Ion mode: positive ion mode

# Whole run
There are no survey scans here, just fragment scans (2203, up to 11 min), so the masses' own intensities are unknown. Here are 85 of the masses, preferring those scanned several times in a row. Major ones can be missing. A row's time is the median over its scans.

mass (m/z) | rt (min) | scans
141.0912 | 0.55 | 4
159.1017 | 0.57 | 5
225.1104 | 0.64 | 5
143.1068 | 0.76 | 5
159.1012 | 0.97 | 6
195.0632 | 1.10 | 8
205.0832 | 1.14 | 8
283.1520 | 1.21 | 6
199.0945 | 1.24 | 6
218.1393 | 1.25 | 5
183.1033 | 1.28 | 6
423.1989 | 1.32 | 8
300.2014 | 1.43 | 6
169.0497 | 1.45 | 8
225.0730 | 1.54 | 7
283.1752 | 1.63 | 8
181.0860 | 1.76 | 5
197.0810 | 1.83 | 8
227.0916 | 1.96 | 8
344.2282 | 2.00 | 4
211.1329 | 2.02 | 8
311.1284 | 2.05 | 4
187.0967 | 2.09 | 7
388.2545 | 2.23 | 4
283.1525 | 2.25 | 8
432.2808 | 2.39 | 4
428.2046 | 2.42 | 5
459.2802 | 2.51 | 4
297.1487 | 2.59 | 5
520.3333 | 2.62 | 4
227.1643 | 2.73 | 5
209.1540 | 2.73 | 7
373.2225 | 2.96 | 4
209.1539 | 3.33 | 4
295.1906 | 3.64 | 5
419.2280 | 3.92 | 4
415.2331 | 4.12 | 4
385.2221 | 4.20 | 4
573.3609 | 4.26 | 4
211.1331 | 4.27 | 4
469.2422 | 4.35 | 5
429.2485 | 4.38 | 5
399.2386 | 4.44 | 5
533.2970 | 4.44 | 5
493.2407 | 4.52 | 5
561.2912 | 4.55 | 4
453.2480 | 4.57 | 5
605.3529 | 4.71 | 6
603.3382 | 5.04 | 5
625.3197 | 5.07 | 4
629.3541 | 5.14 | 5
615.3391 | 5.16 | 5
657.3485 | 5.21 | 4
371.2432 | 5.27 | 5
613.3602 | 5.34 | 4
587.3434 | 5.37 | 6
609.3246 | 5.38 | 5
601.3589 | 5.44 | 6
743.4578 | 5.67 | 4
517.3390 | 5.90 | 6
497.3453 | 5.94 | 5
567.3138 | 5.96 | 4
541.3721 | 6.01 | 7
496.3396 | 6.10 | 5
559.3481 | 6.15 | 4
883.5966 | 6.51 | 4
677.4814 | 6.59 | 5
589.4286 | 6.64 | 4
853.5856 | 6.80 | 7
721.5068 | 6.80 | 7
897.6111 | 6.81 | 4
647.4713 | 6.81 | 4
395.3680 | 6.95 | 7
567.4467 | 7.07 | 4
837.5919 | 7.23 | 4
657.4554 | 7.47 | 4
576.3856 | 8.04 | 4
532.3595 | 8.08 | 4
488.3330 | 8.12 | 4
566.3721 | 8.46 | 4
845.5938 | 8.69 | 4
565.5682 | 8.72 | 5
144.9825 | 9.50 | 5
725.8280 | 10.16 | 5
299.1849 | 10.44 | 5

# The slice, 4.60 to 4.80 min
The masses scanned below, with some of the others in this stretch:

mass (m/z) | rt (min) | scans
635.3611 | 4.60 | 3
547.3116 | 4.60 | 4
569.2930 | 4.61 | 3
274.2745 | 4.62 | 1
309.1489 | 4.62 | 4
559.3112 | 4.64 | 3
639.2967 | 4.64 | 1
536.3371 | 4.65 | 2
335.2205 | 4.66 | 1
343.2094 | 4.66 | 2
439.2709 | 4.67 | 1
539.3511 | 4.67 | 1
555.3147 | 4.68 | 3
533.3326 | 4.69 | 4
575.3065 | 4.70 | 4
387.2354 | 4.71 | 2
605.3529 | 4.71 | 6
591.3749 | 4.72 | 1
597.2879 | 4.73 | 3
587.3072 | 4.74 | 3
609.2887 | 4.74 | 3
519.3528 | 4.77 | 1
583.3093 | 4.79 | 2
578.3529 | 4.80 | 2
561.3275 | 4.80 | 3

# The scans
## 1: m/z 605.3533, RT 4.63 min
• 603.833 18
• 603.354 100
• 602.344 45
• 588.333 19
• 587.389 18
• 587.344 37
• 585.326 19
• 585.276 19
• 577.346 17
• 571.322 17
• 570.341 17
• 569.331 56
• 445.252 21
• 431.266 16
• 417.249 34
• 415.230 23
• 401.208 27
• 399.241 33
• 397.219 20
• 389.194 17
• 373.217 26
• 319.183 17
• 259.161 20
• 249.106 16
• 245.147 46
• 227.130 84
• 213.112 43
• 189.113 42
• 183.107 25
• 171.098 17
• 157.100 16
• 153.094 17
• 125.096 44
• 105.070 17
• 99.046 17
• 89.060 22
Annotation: Ion formula C30H53O12+; adduct and structure open. A better scan would help confirm this.

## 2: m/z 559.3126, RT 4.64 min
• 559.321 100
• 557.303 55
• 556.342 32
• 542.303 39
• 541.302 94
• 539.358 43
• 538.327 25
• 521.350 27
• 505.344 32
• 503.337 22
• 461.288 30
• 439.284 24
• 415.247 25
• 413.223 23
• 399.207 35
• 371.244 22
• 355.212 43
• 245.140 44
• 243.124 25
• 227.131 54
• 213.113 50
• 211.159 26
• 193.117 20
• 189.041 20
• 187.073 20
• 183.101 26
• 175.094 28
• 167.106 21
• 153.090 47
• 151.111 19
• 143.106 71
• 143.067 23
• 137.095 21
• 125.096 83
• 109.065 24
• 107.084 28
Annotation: Neutral losses: H2O to 541.302. Fragments with one fitting formula: 125.096 C8H13O+, 109.065 C7H9O+. Ranked ion formulas (unconfirmed): C29H43N4O7+ 0.21. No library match.

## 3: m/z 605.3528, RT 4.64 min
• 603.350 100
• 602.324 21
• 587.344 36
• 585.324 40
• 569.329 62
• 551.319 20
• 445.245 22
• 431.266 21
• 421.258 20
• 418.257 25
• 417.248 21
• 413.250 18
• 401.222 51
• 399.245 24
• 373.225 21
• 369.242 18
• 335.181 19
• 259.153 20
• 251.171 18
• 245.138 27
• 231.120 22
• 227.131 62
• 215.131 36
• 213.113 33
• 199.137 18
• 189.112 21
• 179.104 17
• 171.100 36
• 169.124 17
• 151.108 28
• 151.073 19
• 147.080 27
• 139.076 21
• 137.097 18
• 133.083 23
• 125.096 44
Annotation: Ion formula C30H53O12+; adduct and structure open. A better scan would help confirm this.

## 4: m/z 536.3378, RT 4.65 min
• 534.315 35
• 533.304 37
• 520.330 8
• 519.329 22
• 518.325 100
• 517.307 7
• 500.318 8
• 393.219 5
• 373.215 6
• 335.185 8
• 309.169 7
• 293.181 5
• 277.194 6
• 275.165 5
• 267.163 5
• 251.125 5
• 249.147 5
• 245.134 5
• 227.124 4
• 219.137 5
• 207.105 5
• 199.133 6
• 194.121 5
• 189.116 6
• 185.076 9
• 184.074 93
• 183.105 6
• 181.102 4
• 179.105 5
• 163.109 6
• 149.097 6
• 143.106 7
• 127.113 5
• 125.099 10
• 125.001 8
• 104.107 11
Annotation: Neutral losses: H2O to 518.325. Fragments with one fitting formula: 143.106 C8H15O2+, 104.107 C5H14NO+. No formula scored well. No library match.

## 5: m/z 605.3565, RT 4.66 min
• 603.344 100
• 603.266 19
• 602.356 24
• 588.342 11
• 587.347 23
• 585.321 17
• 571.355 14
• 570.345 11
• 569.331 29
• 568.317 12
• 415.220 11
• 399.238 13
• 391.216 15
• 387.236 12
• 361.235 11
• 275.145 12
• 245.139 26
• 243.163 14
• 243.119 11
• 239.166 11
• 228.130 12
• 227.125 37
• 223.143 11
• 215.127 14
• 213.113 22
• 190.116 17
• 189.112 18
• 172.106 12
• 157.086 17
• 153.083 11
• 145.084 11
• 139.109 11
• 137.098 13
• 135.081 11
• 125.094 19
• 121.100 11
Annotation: Neutral losses: H2O to 587.347. Fragments with one fitting formula: 157.086 C8H13O3+, 135.081 C9H11O+. No formula scored well. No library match.

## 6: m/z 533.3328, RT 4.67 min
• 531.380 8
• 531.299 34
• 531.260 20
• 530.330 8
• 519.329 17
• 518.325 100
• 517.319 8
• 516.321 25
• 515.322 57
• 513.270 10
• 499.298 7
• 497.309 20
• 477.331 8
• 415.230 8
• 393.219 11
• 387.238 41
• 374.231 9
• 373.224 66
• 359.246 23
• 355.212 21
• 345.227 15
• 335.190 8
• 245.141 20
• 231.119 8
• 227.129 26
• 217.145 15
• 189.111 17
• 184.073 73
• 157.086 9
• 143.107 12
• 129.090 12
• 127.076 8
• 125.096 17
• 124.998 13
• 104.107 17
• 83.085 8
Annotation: Neutral losses: H2O to 515.322, 2 H2O to 497.309. Fragments with one fitting formula: 157.086 C8H13O3+, 143.107 C8H15O2+, 125.096 C8H13O+, 104.107 C5H14NO+, 83.085 C6H11+. Ranked ion formulas (unconfirmed): C26H50N2O7P+ 0.32. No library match.

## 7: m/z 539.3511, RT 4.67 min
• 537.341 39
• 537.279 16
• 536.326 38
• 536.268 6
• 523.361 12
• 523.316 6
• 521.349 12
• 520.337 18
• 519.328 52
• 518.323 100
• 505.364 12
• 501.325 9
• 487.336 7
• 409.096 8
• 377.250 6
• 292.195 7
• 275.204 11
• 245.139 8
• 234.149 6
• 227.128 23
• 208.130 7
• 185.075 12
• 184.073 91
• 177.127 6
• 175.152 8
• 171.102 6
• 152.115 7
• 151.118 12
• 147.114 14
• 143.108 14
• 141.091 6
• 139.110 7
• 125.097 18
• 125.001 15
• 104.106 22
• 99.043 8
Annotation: Neutral losses: H2S to 505.364. Fragments with one fitting formula: 171.102 C9H15O3+, 141.091 C8H13O2+, 104.106 C5H14NO+. No formula scored well. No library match.

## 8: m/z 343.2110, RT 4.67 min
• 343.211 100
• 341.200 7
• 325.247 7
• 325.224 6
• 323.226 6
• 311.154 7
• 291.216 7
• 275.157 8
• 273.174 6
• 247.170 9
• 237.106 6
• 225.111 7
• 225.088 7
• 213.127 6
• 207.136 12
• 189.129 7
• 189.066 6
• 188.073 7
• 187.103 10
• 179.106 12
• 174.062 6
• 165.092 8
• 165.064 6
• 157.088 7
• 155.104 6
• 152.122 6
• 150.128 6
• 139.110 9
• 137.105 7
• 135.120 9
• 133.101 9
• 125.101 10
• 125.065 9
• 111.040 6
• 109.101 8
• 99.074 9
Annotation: Tentative composition C18H31O6+.

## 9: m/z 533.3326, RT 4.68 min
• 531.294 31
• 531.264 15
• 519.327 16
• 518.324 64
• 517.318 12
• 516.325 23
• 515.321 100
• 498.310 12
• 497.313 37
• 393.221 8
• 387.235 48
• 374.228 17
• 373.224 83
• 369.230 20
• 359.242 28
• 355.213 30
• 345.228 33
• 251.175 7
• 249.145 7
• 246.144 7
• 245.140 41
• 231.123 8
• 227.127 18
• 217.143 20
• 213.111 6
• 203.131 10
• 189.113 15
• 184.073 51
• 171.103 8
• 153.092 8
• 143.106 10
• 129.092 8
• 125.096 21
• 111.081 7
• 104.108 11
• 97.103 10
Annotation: Neutral losses: H2O to 515.321. Fragments with one fitting formula: 125.096 C8H13O+. Ranked ion formulas (unconfirmed): C28H45N4O6+ 0.44. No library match.

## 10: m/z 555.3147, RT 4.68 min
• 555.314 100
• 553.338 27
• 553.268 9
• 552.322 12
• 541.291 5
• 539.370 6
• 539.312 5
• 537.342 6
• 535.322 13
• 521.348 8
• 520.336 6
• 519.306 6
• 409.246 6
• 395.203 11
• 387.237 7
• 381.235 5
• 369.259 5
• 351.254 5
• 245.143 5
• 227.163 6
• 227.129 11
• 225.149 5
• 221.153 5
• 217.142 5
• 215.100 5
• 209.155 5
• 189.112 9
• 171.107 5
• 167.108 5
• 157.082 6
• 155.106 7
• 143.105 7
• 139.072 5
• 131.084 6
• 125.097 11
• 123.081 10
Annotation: Tentative composition C27H48NaO10+. This ion alone may not settle the call.

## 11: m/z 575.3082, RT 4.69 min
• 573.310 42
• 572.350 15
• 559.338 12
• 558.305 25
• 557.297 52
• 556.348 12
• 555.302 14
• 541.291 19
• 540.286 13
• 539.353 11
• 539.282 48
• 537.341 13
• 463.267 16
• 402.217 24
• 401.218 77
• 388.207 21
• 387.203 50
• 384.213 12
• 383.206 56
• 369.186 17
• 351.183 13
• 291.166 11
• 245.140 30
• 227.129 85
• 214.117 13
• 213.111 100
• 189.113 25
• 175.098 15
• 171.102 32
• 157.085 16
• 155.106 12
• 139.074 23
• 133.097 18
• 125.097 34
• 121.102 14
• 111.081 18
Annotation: Neutral losses: H2O to 557.297, HF to 555.302. Fragments with one fitting formula: 155.106 C9H15O2+, 133.097 C5H13N2O2+. Ranked ion formulas (unconfirmed): C29H43N4O8+ 0.09. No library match.

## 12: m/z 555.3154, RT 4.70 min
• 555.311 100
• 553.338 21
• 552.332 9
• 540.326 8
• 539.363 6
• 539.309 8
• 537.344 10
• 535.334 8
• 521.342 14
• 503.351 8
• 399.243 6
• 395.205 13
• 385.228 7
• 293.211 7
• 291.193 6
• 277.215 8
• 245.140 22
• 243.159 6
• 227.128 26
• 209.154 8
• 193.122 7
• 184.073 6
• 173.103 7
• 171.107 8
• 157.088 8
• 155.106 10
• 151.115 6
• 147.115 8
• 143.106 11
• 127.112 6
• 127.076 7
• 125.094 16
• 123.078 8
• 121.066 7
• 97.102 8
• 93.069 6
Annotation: Tentative composition C27H48NaO10+. This ion alone may not settle the call.

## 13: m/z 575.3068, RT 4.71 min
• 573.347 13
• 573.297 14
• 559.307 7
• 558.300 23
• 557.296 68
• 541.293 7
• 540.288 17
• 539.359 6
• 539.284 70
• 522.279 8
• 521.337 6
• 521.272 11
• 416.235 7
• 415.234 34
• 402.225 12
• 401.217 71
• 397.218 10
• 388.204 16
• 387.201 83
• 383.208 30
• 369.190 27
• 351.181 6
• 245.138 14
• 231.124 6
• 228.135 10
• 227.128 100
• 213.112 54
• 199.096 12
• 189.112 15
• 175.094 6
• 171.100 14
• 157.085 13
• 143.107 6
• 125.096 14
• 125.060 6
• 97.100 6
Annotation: Tentative composition C28H47O12+.
Assigned peaks:
  125.060 = C7H9O2+
  125.096 = C8H13O+
  143.107 = C8H15O2+
  157.085 = C8H13O3+
  171.100 = C9H15O3+
  189.112 = C9H17O4+
  199.096 = C10H15O4+
  213.112 = C11H17O4+
  227.128 = C12H19O4+
  245.138 = C12H21O5+
  351.181 = C19H27O6+
  369.190 = C19H29O7+
  387.201 = C19H31O8+
  401.217 = C20H33O8+
  402.225 = C20H34O8+•
  521.272 = C28H41O9+
  539.284 = C28H43O10+
  557.296 = C28H45O11+

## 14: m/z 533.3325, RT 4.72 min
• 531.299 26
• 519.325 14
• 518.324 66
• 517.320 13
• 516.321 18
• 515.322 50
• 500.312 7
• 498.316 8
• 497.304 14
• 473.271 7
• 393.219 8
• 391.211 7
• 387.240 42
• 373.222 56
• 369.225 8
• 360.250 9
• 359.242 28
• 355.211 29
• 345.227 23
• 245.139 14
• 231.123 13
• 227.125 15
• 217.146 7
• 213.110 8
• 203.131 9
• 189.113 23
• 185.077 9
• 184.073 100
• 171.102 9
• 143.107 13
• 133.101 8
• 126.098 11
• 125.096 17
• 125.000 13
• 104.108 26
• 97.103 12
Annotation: Neutral losses: H2O to 515.322. Fragments with one fitting formula: 171.102 C9H15O3+, 133.101 C10H13+, 125.096 C8H13O+. Ranked ion formulas (unconfirmed): C28H45N4O6+ 0.35. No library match.

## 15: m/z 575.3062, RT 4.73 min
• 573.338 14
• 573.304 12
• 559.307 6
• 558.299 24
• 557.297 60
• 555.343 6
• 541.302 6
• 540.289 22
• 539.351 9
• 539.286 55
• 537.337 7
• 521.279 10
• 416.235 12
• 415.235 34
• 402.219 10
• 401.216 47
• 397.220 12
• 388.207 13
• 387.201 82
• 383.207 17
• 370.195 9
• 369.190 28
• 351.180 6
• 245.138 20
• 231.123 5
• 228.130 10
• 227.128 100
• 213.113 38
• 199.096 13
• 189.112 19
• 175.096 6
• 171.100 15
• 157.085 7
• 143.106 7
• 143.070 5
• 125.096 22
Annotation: Tentative composition C28H47O12+.
Assigned peaks:
  125.096 = C8H13O+
  143.070 = C7H11O3+
  143.106 = C8H15O2+
  157.085 = C8H13O3+
  175.096 = C8H15O4+
  189.112 = C9H17O4+
  199.096 = C10H15O4+
  213.113 = C11H17O4+
  227.128 = C12H19O4+
  245.138 = C12H21O5+
  351.180 = C19H27O6+
  369.190 = C19H29O7+
  383.207 = C20H31O7+
  387.201 = C19H31O8+
  397.220 = C21H33O7+
  401.216 = C20H33O8+
  539.286 = C28H43O10+
  557.297 = C28H45O11+

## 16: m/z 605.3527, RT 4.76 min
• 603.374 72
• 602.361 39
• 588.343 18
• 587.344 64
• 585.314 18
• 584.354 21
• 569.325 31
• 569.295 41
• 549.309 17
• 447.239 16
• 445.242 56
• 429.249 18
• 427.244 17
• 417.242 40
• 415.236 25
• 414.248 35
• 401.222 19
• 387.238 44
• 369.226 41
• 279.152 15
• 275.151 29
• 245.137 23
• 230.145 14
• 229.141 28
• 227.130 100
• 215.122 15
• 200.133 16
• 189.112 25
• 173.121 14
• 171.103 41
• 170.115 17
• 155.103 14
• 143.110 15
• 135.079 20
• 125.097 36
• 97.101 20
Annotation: Likely formula C30H52O12 ([M+H]+, ion C30H53O12+).

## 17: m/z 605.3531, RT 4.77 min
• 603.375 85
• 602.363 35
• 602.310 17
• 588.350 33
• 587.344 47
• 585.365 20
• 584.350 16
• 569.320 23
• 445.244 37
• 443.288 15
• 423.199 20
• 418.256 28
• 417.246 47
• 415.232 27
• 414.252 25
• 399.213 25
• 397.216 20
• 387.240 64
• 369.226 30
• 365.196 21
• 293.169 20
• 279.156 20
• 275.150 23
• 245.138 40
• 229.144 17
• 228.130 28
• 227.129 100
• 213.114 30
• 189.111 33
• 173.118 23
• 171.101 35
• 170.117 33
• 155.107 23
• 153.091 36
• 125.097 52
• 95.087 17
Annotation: Likely formula C30H52O12 ([M+H]+, ion C30H53O12+).

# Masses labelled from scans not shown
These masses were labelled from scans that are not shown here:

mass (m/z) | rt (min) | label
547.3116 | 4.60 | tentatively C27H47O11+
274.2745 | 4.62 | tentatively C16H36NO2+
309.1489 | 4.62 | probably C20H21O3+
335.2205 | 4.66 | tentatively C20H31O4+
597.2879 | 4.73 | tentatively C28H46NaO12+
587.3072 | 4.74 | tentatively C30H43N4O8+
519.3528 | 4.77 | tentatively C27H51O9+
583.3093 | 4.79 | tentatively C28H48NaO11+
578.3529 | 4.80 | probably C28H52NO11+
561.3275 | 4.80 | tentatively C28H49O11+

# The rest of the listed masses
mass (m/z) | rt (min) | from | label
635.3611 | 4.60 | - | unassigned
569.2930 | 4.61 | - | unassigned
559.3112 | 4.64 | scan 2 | unassigned
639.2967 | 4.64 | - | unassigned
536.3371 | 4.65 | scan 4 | unassigned
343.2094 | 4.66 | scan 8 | tentatively C18H31O6+
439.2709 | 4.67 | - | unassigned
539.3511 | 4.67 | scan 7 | unassigned
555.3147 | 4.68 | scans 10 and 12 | tentatively C27H48NaO10+
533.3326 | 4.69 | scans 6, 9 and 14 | unassigned
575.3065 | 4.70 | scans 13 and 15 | tentatively C28H47O12+
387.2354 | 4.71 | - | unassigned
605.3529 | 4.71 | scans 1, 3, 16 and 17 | probably C30H52O12 [M+H]+
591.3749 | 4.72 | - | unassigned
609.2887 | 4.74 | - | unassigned